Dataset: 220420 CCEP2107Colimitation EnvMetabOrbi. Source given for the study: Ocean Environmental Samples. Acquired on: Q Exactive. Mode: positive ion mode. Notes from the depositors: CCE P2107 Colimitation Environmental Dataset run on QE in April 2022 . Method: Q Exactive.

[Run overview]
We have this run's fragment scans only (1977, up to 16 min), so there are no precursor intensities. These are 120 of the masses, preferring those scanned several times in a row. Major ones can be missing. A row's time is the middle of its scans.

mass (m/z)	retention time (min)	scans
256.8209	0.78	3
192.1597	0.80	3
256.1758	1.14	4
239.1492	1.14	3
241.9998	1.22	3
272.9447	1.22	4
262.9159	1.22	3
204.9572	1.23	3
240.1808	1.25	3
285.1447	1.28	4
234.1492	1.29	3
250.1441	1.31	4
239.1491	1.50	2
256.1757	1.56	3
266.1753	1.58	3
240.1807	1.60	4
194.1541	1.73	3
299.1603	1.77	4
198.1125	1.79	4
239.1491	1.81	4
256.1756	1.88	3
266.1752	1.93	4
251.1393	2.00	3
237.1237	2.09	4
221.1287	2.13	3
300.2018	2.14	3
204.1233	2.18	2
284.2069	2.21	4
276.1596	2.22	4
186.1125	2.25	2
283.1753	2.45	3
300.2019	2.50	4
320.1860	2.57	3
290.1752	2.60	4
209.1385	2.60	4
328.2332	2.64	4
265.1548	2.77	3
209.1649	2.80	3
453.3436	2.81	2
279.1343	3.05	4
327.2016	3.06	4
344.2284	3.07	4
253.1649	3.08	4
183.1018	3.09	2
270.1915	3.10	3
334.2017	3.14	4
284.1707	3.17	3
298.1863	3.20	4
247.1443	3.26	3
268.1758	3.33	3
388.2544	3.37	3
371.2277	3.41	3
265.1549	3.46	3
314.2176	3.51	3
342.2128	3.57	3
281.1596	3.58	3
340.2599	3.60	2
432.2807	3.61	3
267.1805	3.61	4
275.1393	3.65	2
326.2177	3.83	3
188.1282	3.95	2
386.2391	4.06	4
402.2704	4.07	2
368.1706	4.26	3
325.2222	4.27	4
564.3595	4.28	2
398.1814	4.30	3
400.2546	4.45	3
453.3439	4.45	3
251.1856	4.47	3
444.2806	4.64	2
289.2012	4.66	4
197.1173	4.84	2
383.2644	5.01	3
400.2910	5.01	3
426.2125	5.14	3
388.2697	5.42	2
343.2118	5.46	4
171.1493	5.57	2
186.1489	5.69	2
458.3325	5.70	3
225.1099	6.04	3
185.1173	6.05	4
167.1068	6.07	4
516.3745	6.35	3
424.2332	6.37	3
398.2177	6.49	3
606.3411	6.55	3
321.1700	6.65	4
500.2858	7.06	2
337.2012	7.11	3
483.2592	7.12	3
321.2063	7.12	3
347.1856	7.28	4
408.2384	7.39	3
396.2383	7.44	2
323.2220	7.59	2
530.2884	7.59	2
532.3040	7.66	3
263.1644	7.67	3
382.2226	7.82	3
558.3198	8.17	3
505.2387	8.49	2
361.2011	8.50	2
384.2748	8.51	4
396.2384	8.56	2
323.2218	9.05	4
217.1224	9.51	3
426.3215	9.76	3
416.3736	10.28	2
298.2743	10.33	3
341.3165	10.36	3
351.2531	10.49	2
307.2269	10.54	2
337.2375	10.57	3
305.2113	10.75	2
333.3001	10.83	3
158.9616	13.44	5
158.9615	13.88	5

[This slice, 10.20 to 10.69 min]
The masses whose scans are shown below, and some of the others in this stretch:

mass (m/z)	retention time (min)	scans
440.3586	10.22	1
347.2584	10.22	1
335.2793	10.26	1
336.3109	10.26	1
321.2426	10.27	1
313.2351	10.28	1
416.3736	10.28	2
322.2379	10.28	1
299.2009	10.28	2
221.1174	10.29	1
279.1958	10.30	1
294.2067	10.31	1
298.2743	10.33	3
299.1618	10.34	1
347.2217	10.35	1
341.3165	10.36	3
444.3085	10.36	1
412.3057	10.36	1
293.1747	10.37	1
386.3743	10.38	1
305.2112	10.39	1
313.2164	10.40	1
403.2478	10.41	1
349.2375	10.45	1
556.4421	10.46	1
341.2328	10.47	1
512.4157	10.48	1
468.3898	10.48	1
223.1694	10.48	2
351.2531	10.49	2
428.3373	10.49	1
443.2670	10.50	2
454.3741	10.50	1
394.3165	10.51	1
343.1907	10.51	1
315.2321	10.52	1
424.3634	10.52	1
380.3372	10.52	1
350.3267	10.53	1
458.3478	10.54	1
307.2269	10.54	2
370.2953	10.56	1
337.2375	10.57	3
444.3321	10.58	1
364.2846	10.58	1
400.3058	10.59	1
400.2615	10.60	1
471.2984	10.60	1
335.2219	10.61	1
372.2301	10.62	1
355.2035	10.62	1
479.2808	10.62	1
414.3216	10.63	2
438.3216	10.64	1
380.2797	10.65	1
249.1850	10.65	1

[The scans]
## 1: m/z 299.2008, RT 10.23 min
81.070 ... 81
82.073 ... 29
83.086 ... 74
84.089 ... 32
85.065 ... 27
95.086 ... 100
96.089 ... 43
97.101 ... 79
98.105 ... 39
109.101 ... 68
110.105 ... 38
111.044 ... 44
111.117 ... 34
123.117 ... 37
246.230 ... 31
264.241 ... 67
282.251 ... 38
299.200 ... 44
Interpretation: The ion is C20H27O2+.
Peaks:
  m/z 81.070 C6H9+
  m/z 83.086 C6H11+
  m/z 85.065 C5H9O+
  m/z 95.086 C7H11+
  m/z 97.101 C7H13+
  m/z 109.101 C8H13+ (loss of C12H14O2)
  m/z 111.044 C6H7O2+ (loss of C14H20)
  m/z 111.117 C8H15+ (loss of C12H12O2)
  m/z 123.117 C9H15+ (loss of C11H12O2)
  m/z 299.200 C20H27O2+ precursor
Chance of each structure for C20H28O3 [M+H-H2O]+:
  0.06 hydroxyretinoate, CC(C=CC1=C(C)C(O)CCC1(C)C)=CC=CC(C)=CC(=O)O
  0.05 5,6-epoxyretinoate, CC(C=CC12OC1(C)CCCC2(C)C)=CC=CC(C)=CC(=O)O
  0.89 none of these

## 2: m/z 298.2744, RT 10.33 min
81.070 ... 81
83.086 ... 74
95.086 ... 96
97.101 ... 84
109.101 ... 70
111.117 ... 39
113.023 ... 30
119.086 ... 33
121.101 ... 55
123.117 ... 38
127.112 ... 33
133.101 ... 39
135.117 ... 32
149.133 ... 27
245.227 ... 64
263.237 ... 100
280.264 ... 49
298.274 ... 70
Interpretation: The ion is C18H36NO2+. Likely class: Fatty Acyls.
Peaks:
  m/z 81.070 C6H9+
  m/z 83.086 C6H11+
  m/z 95.086 C7H11+
  m/z 97.101 C7H13+
  m/z 109.101 C8H13+ (loss of C10H23NO2)
  m/z 111.117 C8H15+ (loss of C10H21NO2)
  m/z 119.086 C9H11+
  m/z 121.101 C9H13+
  m/z 123.117 C9H15+ (loss of C9H21NO2)
  m/z 127.112 C8H15O+ (loss of C10H21NO)
  m/z 133.101 C10H13+
  m/z 135.117 C10H15+
  m/z 149.133 C11H17+
  m/z 245.227 C18H29+ (loss of 2 H2O + NH3)
  m/z 263.237 C18H31O+ (loss of H2O + NH3)
  m/z 280.264 C18H34NO+ (loss of H2O)
  m/z 298.274 C18H36NO2+ precursor

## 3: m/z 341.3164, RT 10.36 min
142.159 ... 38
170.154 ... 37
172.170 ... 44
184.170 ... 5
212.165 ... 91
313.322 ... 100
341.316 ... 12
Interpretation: The ion is C20H41N2O2+.
Peaks:
  m/z 142.159 C9H20N+ (loss of C11H21NO2)
  m/z 170.154 C10H20NO+ (loss of C10H21NO)
  m/z 172.170 C10H22NO+ (loss of C10H19NO)
  m/z 184.170 C11H22NO+ (loss of C9H19NO)
  m/z 212.165 C12H22NO2+ (loss of C8H19N)
  m/z 313.322 C19H41N2O+ (loss of CO)
  m/z 341.316 C20H41N2O2+ precursor

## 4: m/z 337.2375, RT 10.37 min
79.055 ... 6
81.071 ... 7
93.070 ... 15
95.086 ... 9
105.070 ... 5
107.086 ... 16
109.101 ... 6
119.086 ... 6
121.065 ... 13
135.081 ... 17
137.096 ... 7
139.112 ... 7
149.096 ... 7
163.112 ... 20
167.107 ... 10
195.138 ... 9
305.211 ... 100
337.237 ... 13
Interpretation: Ion C20H33O4+, likely [M+H]+ of C20H32O4; structure open.
Peaks:
  m/z 93.070 C7H9+
  m/z 95.086 C7H11+
  m/z 105.070 C8H9+
  m/z 107.086 C8H11+
  m/z 109.101 C8H13+
  m/z 119.086 C9H11+
  m/z 121.065 C8H9O+
  m/z 135.081 C9H11O+
  m/z 137.096 C9H13O+
  m/z 139.112 C9H15O+ (loss of C11H18O3)
  m/z 149.096 C10H13O+ (loss of C10H20O3)
  m/z 163.112 C11H15O+ (loss of C9H18O3)
  m/z 167.107 C10H15O2+ (loss of C10H18O2)
  m/z 195.138 C12H19O2+ (loss of C8H14O2)
  m/z 305.211 C19H29O3+ (loss of CH4O)
  m/z 337.237 C20H33O4+ precursor

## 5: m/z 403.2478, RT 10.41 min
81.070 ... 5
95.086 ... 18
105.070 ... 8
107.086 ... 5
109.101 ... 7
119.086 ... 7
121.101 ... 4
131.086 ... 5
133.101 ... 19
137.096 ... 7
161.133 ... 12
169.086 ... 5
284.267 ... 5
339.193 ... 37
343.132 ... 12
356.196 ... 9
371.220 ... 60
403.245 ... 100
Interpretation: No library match. Formula: undetermined. Small ions: 161.133 C12H17+, 137.096 C9H13O+, 133.101 C10H13+, 131.086 C10H11+, 121.101 C9H13+, 119.086 C9H11+, 109.101 C8H13+, 107.086 C8H11+, 105.070 C8H9+, 95.086 C7H11+, 81.070 C6H9+.

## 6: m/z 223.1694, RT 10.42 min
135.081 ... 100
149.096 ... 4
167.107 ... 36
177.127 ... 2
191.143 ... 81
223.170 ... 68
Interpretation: The ion is C14H23O2+.
Peaks:
  m/z 135.081 C9H11O+ (loss of C5H12O)
  m/z 149.096 C10H13O+ (loss of C4H10O)
  m/z 167.107 C10H15O2+ (loss of C4H8)
  m/z 191.143 C13H19O+ (loss of CH4O)
  m/z 223.170 C14H23O2+ precursor

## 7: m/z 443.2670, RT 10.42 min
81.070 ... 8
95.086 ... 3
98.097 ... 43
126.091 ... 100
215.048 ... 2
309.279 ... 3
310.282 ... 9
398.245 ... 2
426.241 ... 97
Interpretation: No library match. Formula candidates: C27H36N2NaO2+, score 0.22; C23H40ClN2O4+, score 0.17. Neutral losses: NH3 to 426.241. Small ions: 126.091 C7H12NO+, 98.097 C6H12N+, 81.070 C6H9+.

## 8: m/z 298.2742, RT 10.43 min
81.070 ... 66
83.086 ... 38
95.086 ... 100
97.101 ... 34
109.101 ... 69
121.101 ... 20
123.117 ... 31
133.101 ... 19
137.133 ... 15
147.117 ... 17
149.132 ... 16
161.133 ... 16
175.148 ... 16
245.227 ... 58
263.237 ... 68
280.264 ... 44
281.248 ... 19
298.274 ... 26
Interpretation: The ion is C18H36NO2+. Likely class: Fatty Acyls.
Peaks:
  m/z 81.070 C6H9+
  m/z 83.086 C6H11+
  m/z 95.086 C7H11+
  m/z 97.101 C7H13+
  m/z 109.101 C8H13+ (loss of C10H23NO2)
  m/z 121.101 C9H13+
  m/z 123.117 C9H15+ (loss of C9H21NO2)
  m/z 133.101 C10H13+
  m/z 137.133 C10H17+ (loss of C8H19NO2)
  m/z 147.117 C11H15+
  m/z 149.132 C11H17+
  m/z 161.133 C12H17+
  m/z 245.227 C18H29+ (loss of 2 H2O + NH3)
  m/z 263.237 C18H31O+ (loss of H2O + NH3)
  m/z 280.264 C18H34NO+ (loss of H2O)
  m/z 281.248 C18H33O2+ (loss of NH3)
  m/z 298.274 C18H36NO2+ precursor

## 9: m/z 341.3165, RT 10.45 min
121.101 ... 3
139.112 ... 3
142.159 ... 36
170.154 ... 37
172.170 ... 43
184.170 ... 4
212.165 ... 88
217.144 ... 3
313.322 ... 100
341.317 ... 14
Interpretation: Ion C20H41N2O2+, likely [M+H]+ of C20H40N2O2; structure open.
Peaks:
  m/z 142.159 C9H20N+ (loss of C11H21NO2)
  m/z 170.154 C10H20NO+ (loss of C10H21NO)
  m/z 172.170 C10H22NO+ (loss of C10H19NO)
  m/z 184.170 C11H22NO+ (loss of C9H19NO)
  m/z 212.165 C12H22NO2+ (loss of C8H19N)
  m/z 313.322 C19H41N2O+ (loss of CO)
  m/z 341.317 C20H41N2O2+ precursor

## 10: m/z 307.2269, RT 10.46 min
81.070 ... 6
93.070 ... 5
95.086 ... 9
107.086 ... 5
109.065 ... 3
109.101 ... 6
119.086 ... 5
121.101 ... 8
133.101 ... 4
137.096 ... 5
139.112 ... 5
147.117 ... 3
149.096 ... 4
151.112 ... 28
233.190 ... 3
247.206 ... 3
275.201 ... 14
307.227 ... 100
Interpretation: The ion is C19H31O3+.
Peaks:
  m/z 81.070 C6H9+
  m/z 93.070 C7H9+
  m/z 95.086 C7H11+
  m/z 107.086 C8H11+
  m/z 109.065 C7H9O+ (loss of C12H22O2)
  m/z 109.101 C8H13+ (loss of C11H18O3)
  m/z 119.086 C9H11+ (loss of C10H20O3)
  m/z 121.101 C9H13+ (loss of C10H18O3)
  m/z 133.101 C10H13+ (loss of C9H18O3)
  m/z 137.096 C9H13O+ (loss of C10H18O2)
  m/z 139.112 C9H15O+ (loss of C10H16O2)
  m/z 147.117 C11H15+ (loss of C8H16O3)
  m/z 149.096 C10H13O+ (loss of C9H18O2)
  m/z 151.112 C10H15O+ (loss of C9H16O2)
  m/z 233.190 C16H25O+ (loss of C3H6O2)
  m/z 247.206 C17H27O+ (loss of C2H4O2)
  m/z 275.201 C18H27O2+ (loss of CH4O)
  m/z 307.227 C19H31O3+ precursor

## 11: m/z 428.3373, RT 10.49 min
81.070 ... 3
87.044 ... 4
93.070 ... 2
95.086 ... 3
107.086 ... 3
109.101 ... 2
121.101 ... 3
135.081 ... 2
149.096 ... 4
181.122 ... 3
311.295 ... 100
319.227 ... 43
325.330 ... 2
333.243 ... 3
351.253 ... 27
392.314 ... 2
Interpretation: Tentative composition C24H46NO5+.
Peaks:
  m/z 149.096 C10H13O+
  m/z 311.295 C20H39O2+ (loss of C4H7NO3)
  m/z 351.253 C21H35O4+

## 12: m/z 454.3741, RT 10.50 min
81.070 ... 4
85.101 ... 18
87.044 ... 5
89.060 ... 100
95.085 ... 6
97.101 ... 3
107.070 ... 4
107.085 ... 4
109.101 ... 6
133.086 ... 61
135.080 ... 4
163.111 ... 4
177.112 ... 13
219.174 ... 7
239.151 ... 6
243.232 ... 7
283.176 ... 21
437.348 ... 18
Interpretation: [M+NH4]+ of C23H48O7; a weak lead is CCCCCCCCCCCOCCOCCOCCOCCOCCOCCO or something close to it.
Peaks:
  m/z 85.101 C6H13+
  m/z 87.044 C4H7O2+
  m/z 89.060 C4H9O2+
  m/z 95.085 C7H11+
  m/z 109.101 C8H13+
  m/z 133.086 C6H13O3+
  m/z 135.080 C9H11O+
  m/z 177.112 C8H17O4+
  m/z 219.174 C15H23O+
  m/z 243.232 C15H31O2+
  m/z 283.176 C12H27O7+ (loss of C11H25N)
  m/z 437.348 C23H49O7+ (loss of NH3)

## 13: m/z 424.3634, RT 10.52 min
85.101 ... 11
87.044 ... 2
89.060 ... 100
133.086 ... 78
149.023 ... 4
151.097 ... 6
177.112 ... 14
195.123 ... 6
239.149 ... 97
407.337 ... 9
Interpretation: [M+NH4]+ of C22H46O6: Laureth-5, CCCCCCCCCCCCOCCOCCOCCOCCOCCO, or an isomer much like it. Likely class: Organooxygen compounds.
Peaks:
  m/z 85.101 C6H13+
  m/z 151.097 C6H15O4+
  m/z 195.123 C8H19O5+
  m/z 239.149 C10H23O6+ (loss of C12H27N)
  m/z 407.337 C22H47O6+ (loss of NH3)
Chance of each structure for C22H46O6 [M+NH4]+:
  0.49 Laureth-5, CCCCCCCCCCCCOCCOCCOCCOCCOCCO
  0.51 none of these

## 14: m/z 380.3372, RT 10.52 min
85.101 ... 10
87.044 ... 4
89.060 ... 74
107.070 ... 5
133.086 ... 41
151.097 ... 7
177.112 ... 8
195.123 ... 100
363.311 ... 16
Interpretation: [M+NH4]+ of C20H42O5: 3,6,9,12-Tetraoxatetracosan-1-ol, CCCCCCCCCCCCOCCOCCOCCOCCO, or an isomer much like it. Likely class: Organooxygen compounds.
Peaks:
  m/z 85.101 C6H13+
  m/z 107.070 C4H11O3+
  m/z 151.097 C6H15O4+
  m/z 195.123 C8H19O5+ (loss of C12H27N)
  m/z 363.311 C20H43O5+ (loss of NH3)
Chance of each structure for C20H42O5 [M+NH4]+:
  0.41 3,6,9,12-Tetraoxatetracosan-1-ol, CCCCCCCCCCCCOCCOCCOCCOCCO
  0.06 2-[2-[2-[2-(3-methylundecoxy)ethoxy]ethoxy]ethoxy]ethanol, CCCCCCCCC(C)CCOCCOCCOCCOCCO
  0.53 none of these

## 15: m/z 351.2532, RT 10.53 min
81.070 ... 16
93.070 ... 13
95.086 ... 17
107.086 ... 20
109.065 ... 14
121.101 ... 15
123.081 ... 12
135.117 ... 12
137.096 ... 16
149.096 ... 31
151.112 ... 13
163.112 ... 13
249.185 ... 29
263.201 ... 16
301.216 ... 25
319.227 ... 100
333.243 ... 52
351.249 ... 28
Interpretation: The ion is C21H35O4+.
Peaks:
  m/z 81.070 C6H9+
  m/z 93.070 C7H9+
  m/z 95.086 C7H11+
  m/z 107.086 C8H11+
  m/z 109.065 C7H9O+
  m/z 121.101 C9H13+
  m/z 123.081 C8H11O+
  m/z 135.117 C10H15+
  m/z 137.096 C9H13O+
  m/z 149.096 C10H13O+
  m/z 151.112 C10H15O+
  m/z 163.112 C11H15O+ (loss of C10H20O3)
  m/z 249.185 C16H25O2+ (loss of C5H10O2)
  m/z 263.201 C17H27O2+ (loss of C4H8O2)
  m/z 301.216 C20H29O2+
  m/z 319.227 C20H31O3+ (loss of CH4O)
  m/z 333.243 C21H33O3+ (loss of H2O)
  m/z 351.249 C21H35O4+ precursor

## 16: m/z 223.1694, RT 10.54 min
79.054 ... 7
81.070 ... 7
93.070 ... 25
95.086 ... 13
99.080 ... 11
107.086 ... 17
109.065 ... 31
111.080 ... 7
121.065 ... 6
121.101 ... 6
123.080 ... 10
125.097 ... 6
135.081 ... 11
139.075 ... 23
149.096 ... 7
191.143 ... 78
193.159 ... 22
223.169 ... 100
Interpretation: The ion is C14H23O2+.
Peaks:
  m/z 79.054 C6H7+ (loss of C8H16O2)
  m/z 81.070 C6H9+ (loss of C8H14O2)
  m/z 93.070 C7H9+ (loss of C7H14O2)
  m/z 95.086 C7H11+ (loss of C7H12O2)
  m/z 99.080 C6H11O+ (loss of C8H12O)
  m/z 107.086 C8H11+ (loss of C6H12O2)
  m/z 109.065 C7H9O+ (loss of C7H14O)
  m/z 111.080 C7H11O+ (loss of C7H12O)
  m/z 121.065 C8H9O+ (loss of C6H14O)
  m/z 121.101 C9H13+ (loss of C5H10O2)
  m/z 123.080 C8H11O+ (loss of C6H12O)
  m/z 125.097 C8H13O+ (loss of C6H10O)
  m/z 135.081 C9H11O+ (loss of C5H12O)
  m/z 139.075 C8H11O2+ (loss of C6H12)
  m/z 149.096 C10H13O+ (loss of C4H10O)
  m/z 191.143 C13H19O+ (loss of CH4O)
  m/z 193.159 C13H21O+ (loss of CH2O)
  m/z 223.169 C14H23O2+ precursor

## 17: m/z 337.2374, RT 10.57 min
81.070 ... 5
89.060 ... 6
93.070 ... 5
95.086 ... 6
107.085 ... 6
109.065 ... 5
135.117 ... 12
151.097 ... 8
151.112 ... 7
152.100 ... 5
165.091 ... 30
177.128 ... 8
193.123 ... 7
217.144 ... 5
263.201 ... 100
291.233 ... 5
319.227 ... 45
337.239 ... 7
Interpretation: The ion is C20H33O4+.
Peaks:
  m/z 81.070 C6H9+
  m/z 93.070 C7H9+
  m/z 95.086 C7H11+
  m/z 107.085 C8H11+
  m/z 109.065 C7H9O+
  m/z 135.117 C10H15+
  m/z 151.097 C6H15O4+ (loss of C14H18)
  m/z 151.112 C10H15O+ (loss of C10H18O3)
  m/z 165.091 C10H13O2+ (loss of C10H20O2)
  m/z 177.128 C12H17O+ (loss of C8H16O3)
  m/z 193.123 C12H17O2+ (loss of C8H16O2)
  m/z 217.144 C11H21O4+ (loss of C9H12)
  m/z 263.201 C17H27O2+ (loss of C3H6O2)
  m/z 319.227 C20H31O3+ (loss of H2O)
  m/z 337.239 C20H33O4+ precursor

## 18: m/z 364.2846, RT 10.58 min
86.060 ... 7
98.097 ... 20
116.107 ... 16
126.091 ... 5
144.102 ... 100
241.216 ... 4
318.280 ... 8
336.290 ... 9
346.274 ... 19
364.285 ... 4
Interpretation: The ion is C22H38NO3+.
Peaks:
  m/z 86.060 C4H8NO+
  m/z 98.097 C6H12N+
  m/z 116.107 C6H14NO+
  m/z 126.091 C7H12NO+
  m/z 144.102 C7H14NO2+
  m/z 318.280 C21H36NO+ (loss of CH2O2)
  m/z 336.290 C21H38NO2+ (loss of CO)
  m/z 346.274 C22H36NO2+ (loss of H2O)
  m/z 364.285 C22H38NO3+ precursor

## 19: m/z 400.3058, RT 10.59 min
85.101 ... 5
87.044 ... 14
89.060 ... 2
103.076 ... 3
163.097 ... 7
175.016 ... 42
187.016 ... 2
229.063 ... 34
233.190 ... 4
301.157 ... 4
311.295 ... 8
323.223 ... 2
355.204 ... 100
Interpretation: The ion is C22H42NO5+. This scan alone may not settle the call. Much of the strong signal is not assigned to this ion.

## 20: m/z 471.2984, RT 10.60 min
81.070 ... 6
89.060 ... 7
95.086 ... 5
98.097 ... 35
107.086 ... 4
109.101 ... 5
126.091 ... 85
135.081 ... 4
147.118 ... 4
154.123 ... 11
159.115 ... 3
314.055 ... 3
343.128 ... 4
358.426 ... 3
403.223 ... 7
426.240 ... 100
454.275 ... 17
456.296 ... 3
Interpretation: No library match. Formula candidates: C29H40N2NaO2+, score 0.30. Neutral losses: C2H7N to 426.240. Small ions: 154.123 C9H16NO+, 126.091 C7H12NO+, 109.101 C8H13+, 98.097 C6H12N+, 95.086 C7H11+, 89.060 C4H9O2+, 81.070 C6H9+.

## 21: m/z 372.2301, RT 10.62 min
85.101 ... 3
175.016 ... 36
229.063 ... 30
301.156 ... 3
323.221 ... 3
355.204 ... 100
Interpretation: The ion is C19H35NO4P+. This ion alone may not settle the call.
Peaks:
  m/z 175.016 C6H8O4P+ (loss of C13H27N)
  m/z 229.063 C10H14O4P+ (loss of C9H21N)
  m/z 355.204 C19H32O4P+ (loss of NH3)

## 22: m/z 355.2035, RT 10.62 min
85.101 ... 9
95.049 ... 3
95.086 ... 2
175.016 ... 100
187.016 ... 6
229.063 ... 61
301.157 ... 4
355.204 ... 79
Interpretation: Ion C19H32O4P+, likely [M+H]+ of C19H31O4P; structure open. Likely class: Organic phosphoric acids and derivatives.
Peaks:
  m/z 85.101 C6H13+
  m/z 175.016 C6H8O4P+ (loss of C13H24)
  m/z 187.016 C7H8O4P+ (loss of C12H24)
  m/z 229.063 C10H14O4P+ (loss of C9H18)
  m/z 355.204 C19H32O4P+ precursor

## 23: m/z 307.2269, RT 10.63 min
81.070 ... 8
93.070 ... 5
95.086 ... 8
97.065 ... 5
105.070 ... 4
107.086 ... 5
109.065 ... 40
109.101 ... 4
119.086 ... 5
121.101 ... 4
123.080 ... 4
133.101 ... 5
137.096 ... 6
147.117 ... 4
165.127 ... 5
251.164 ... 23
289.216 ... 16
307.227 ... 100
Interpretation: The ion is C19H31O3+.
Peaks:
  m/z 81.070 C6H9+
  m/z 93.070 C7H9+
  m/z 95.086 C7H11+
  m/z 97.065 C6H9O+
  m/z 105.070 C8H9+
  m/z 107.086 C8H11+
  m/z 109.065 C7H9O+ (loss of C12H22O2)
  m/z 109.101 C8H13+ (loss of C11H18O3)
  m/z 119.086 C9H11+ (loss of C10H20O3)
  m/z 121.101 C9H13+ (loss of C10H18O3)
  m/z 123.080 C8H11O+ (loss of C11H20O2)
  m/z 133.101 C10H13+ (loss of C9H18O3)
  m/z 137.096 C9H13O+ (loss of C10H18O2)
  m/z 147.117 C11H15+ (loss of C8H16O3)
  m/z 165.127 C11H17O+ (loss of C8H14O2)
  m/z 251.164 C15H23O3+ (loss of C4H8)
  m/z 289.216 C19H29O2+ (loss of H2O)
  m/z 307.227 C19H31O3+ precursor

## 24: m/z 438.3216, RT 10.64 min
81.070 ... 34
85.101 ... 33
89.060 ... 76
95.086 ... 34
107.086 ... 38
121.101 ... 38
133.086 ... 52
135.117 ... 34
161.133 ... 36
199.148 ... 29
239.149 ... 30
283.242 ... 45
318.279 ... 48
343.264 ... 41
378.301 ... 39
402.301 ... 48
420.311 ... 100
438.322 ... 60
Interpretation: The ion is C25H44NO5+.
Peaks:
  m/z 81.070 C6H9+
  m/z 85.101 C6H13+
  m/z 95.086 C7H11+
  m/z 107.086 C8H11+
  m/z 121.101 C9H13+
  m/z 135.117 C10H15+
  m/z 161.133 C12H17+
  m/z 199.148 C15H19+
  m/z 318.279 C21H36NO+ (loss of C4H8O4)
  m/z 343.264 C23H35O2+
  m/z 378.301 C23H40NO3+ (loss of C2H4O2)
  m/z 402.301 C25H40NO3+ (loss of 2 H2O)
  m/z 420.311 C25H42NO4+ (loss of H2O)
  m/z 438.322 C25H44NO5+ precursor

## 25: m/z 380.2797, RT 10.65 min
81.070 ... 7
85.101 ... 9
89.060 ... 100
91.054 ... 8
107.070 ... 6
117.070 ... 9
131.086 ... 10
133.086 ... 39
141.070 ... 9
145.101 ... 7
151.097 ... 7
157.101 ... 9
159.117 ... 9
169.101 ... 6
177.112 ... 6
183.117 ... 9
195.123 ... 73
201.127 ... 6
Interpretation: Ion C22H38NO4+, likely [M+NH4]+ of C22H34O4; structure open.
Peaks:
  m/z 81.070 C6H9+
  m/z 85.101 C6H13+
  m/z 91.054 C7H7+
  m/z 107.070 C4H11O3+
  m/z 117.070 C9H9+
  m/z 131.086 C10H11+
  m/z 141.070 C11H9+
  m/z 145.101 C11H13+
  m/z 151.097 C6H15O4+
  m/z 157.101 C12H13+
  m/z 159.117 C12H15+
  m/z 169.101 C13H13+
  m/z 183.117 C14H15+
  m/z 201.127 C14H17O+

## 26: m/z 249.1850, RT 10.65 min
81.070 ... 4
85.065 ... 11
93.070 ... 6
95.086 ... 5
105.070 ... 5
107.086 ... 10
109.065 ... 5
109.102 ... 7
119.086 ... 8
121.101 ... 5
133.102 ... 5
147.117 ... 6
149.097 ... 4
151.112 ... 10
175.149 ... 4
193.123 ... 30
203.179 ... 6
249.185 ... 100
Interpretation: The ion is C16H25O2+.
Peaks:
  m/z 81.070 C6H9+ (loss of C10H16O2)
  m/z 85.065 C5H9O+ (loss of C11H16O)
  m/z 93.070 C7H9+ (loss of C9H16O2)
  m/z 95.086 C7H11+ (loss of C9H14O2)
  m/z 105.070 C8H9+ (loss of C8H16O2)
  m/z 107.086 C8H11+ (loss of C8H14O2)
  m/z 109.065 C7H9O+ (loss of C9H16O)
  m/z 109.102 C8H13+ (loss of C8H12O2)
  m/z 119.086 C9H11+ (loss of C7H14O2)
  m/z 121.101 C9H13+ (loss of C7H12O2)
  m/z 133.102 C10H13+ (loss of C6H12O2)
  m/z 147.117 C11H15+ (loss of C5H10O2)
  m/z 151.112 C10H15O+ (loss of C6H10O)
  m/z 175.149 C13H19+ (loss of C3H6O2)
  m/z 193.123 C12H17O2+ (loss of C4H8)
  m/z 203.179 C15H23+ (loss of CH2O2)
  m/z 249.185 C16H25O2+ precursor

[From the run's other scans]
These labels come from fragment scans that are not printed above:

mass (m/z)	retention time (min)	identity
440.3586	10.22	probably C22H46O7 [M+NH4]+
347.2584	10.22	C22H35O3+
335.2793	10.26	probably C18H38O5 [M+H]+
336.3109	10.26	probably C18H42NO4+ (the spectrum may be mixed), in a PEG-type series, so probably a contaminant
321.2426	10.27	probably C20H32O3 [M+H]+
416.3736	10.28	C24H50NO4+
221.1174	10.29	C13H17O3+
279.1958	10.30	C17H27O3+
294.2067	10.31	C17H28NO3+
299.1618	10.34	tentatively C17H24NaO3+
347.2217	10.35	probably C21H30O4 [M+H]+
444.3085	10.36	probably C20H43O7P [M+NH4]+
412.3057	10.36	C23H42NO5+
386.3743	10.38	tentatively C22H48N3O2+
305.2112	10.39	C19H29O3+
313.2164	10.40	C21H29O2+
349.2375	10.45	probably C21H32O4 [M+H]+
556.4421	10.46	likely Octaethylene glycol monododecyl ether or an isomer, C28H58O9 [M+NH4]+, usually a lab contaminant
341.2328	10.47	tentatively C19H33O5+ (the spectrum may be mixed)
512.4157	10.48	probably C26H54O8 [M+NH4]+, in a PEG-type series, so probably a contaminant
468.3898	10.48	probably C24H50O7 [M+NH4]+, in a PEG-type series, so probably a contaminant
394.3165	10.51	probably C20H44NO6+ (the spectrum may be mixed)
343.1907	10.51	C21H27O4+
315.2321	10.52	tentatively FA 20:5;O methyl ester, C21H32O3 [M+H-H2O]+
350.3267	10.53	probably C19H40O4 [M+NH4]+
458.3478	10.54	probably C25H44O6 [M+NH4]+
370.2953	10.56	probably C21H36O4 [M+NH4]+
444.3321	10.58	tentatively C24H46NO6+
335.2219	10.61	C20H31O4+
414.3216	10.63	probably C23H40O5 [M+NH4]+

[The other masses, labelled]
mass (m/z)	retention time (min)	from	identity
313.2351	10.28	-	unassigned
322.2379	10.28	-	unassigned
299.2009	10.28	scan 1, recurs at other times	C20H27O2+ (perhaps background, or a peak's tail)
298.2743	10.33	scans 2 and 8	C18H36NO2+
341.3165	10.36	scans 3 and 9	probably C20H40N2O2 [M+H]+
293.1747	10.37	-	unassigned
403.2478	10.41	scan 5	unassigned
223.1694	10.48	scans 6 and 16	C14H23O2+
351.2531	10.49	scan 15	C21H35O4+
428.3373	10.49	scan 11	tentatively C24H46NO5+
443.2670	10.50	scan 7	unassigned
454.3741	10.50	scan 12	tentatively CCCCCCCCCCCOCCOCCOCCOCCOCCOCCO or an isomer, C23H48O7 [M+NH4]+, usually a lab contaminant
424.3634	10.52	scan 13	Laureth-5 or an isomer, C22H46O6 [M+NH4]+, usually a lab contaminant
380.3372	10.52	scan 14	3,6,9,12-Tetraoxatetracosan-1-ol or an isomer, C20H42O5 [M+NH4]+, usually a lab contaminant
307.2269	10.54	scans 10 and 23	C19H31O3+
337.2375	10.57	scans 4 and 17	probably C20H32O4 [M+H]+
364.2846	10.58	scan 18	C22H38NO3+
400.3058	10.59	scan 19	probably C22H42NO5+ (the spectrum may be mixed)
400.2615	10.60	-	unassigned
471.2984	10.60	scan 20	unassigned
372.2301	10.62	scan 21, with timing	probably [M+NH4]+ of the molecule that gives 355.2035 (C19H31O4P)
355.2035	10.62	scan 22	probably C19H31O4P [M+H]+
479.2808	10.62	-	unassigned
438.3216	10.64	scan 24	C25H44NO5+
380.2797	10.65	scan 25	probably C22H34O4 [M+NH4]+
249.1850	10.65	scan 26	C16H25O2+

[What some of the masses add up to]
- At 10.62 min, 2 masses probably come from one molecule, C19H31O4P: 355.2035 [M+H]+ and 372.2301 [M+NH4]+.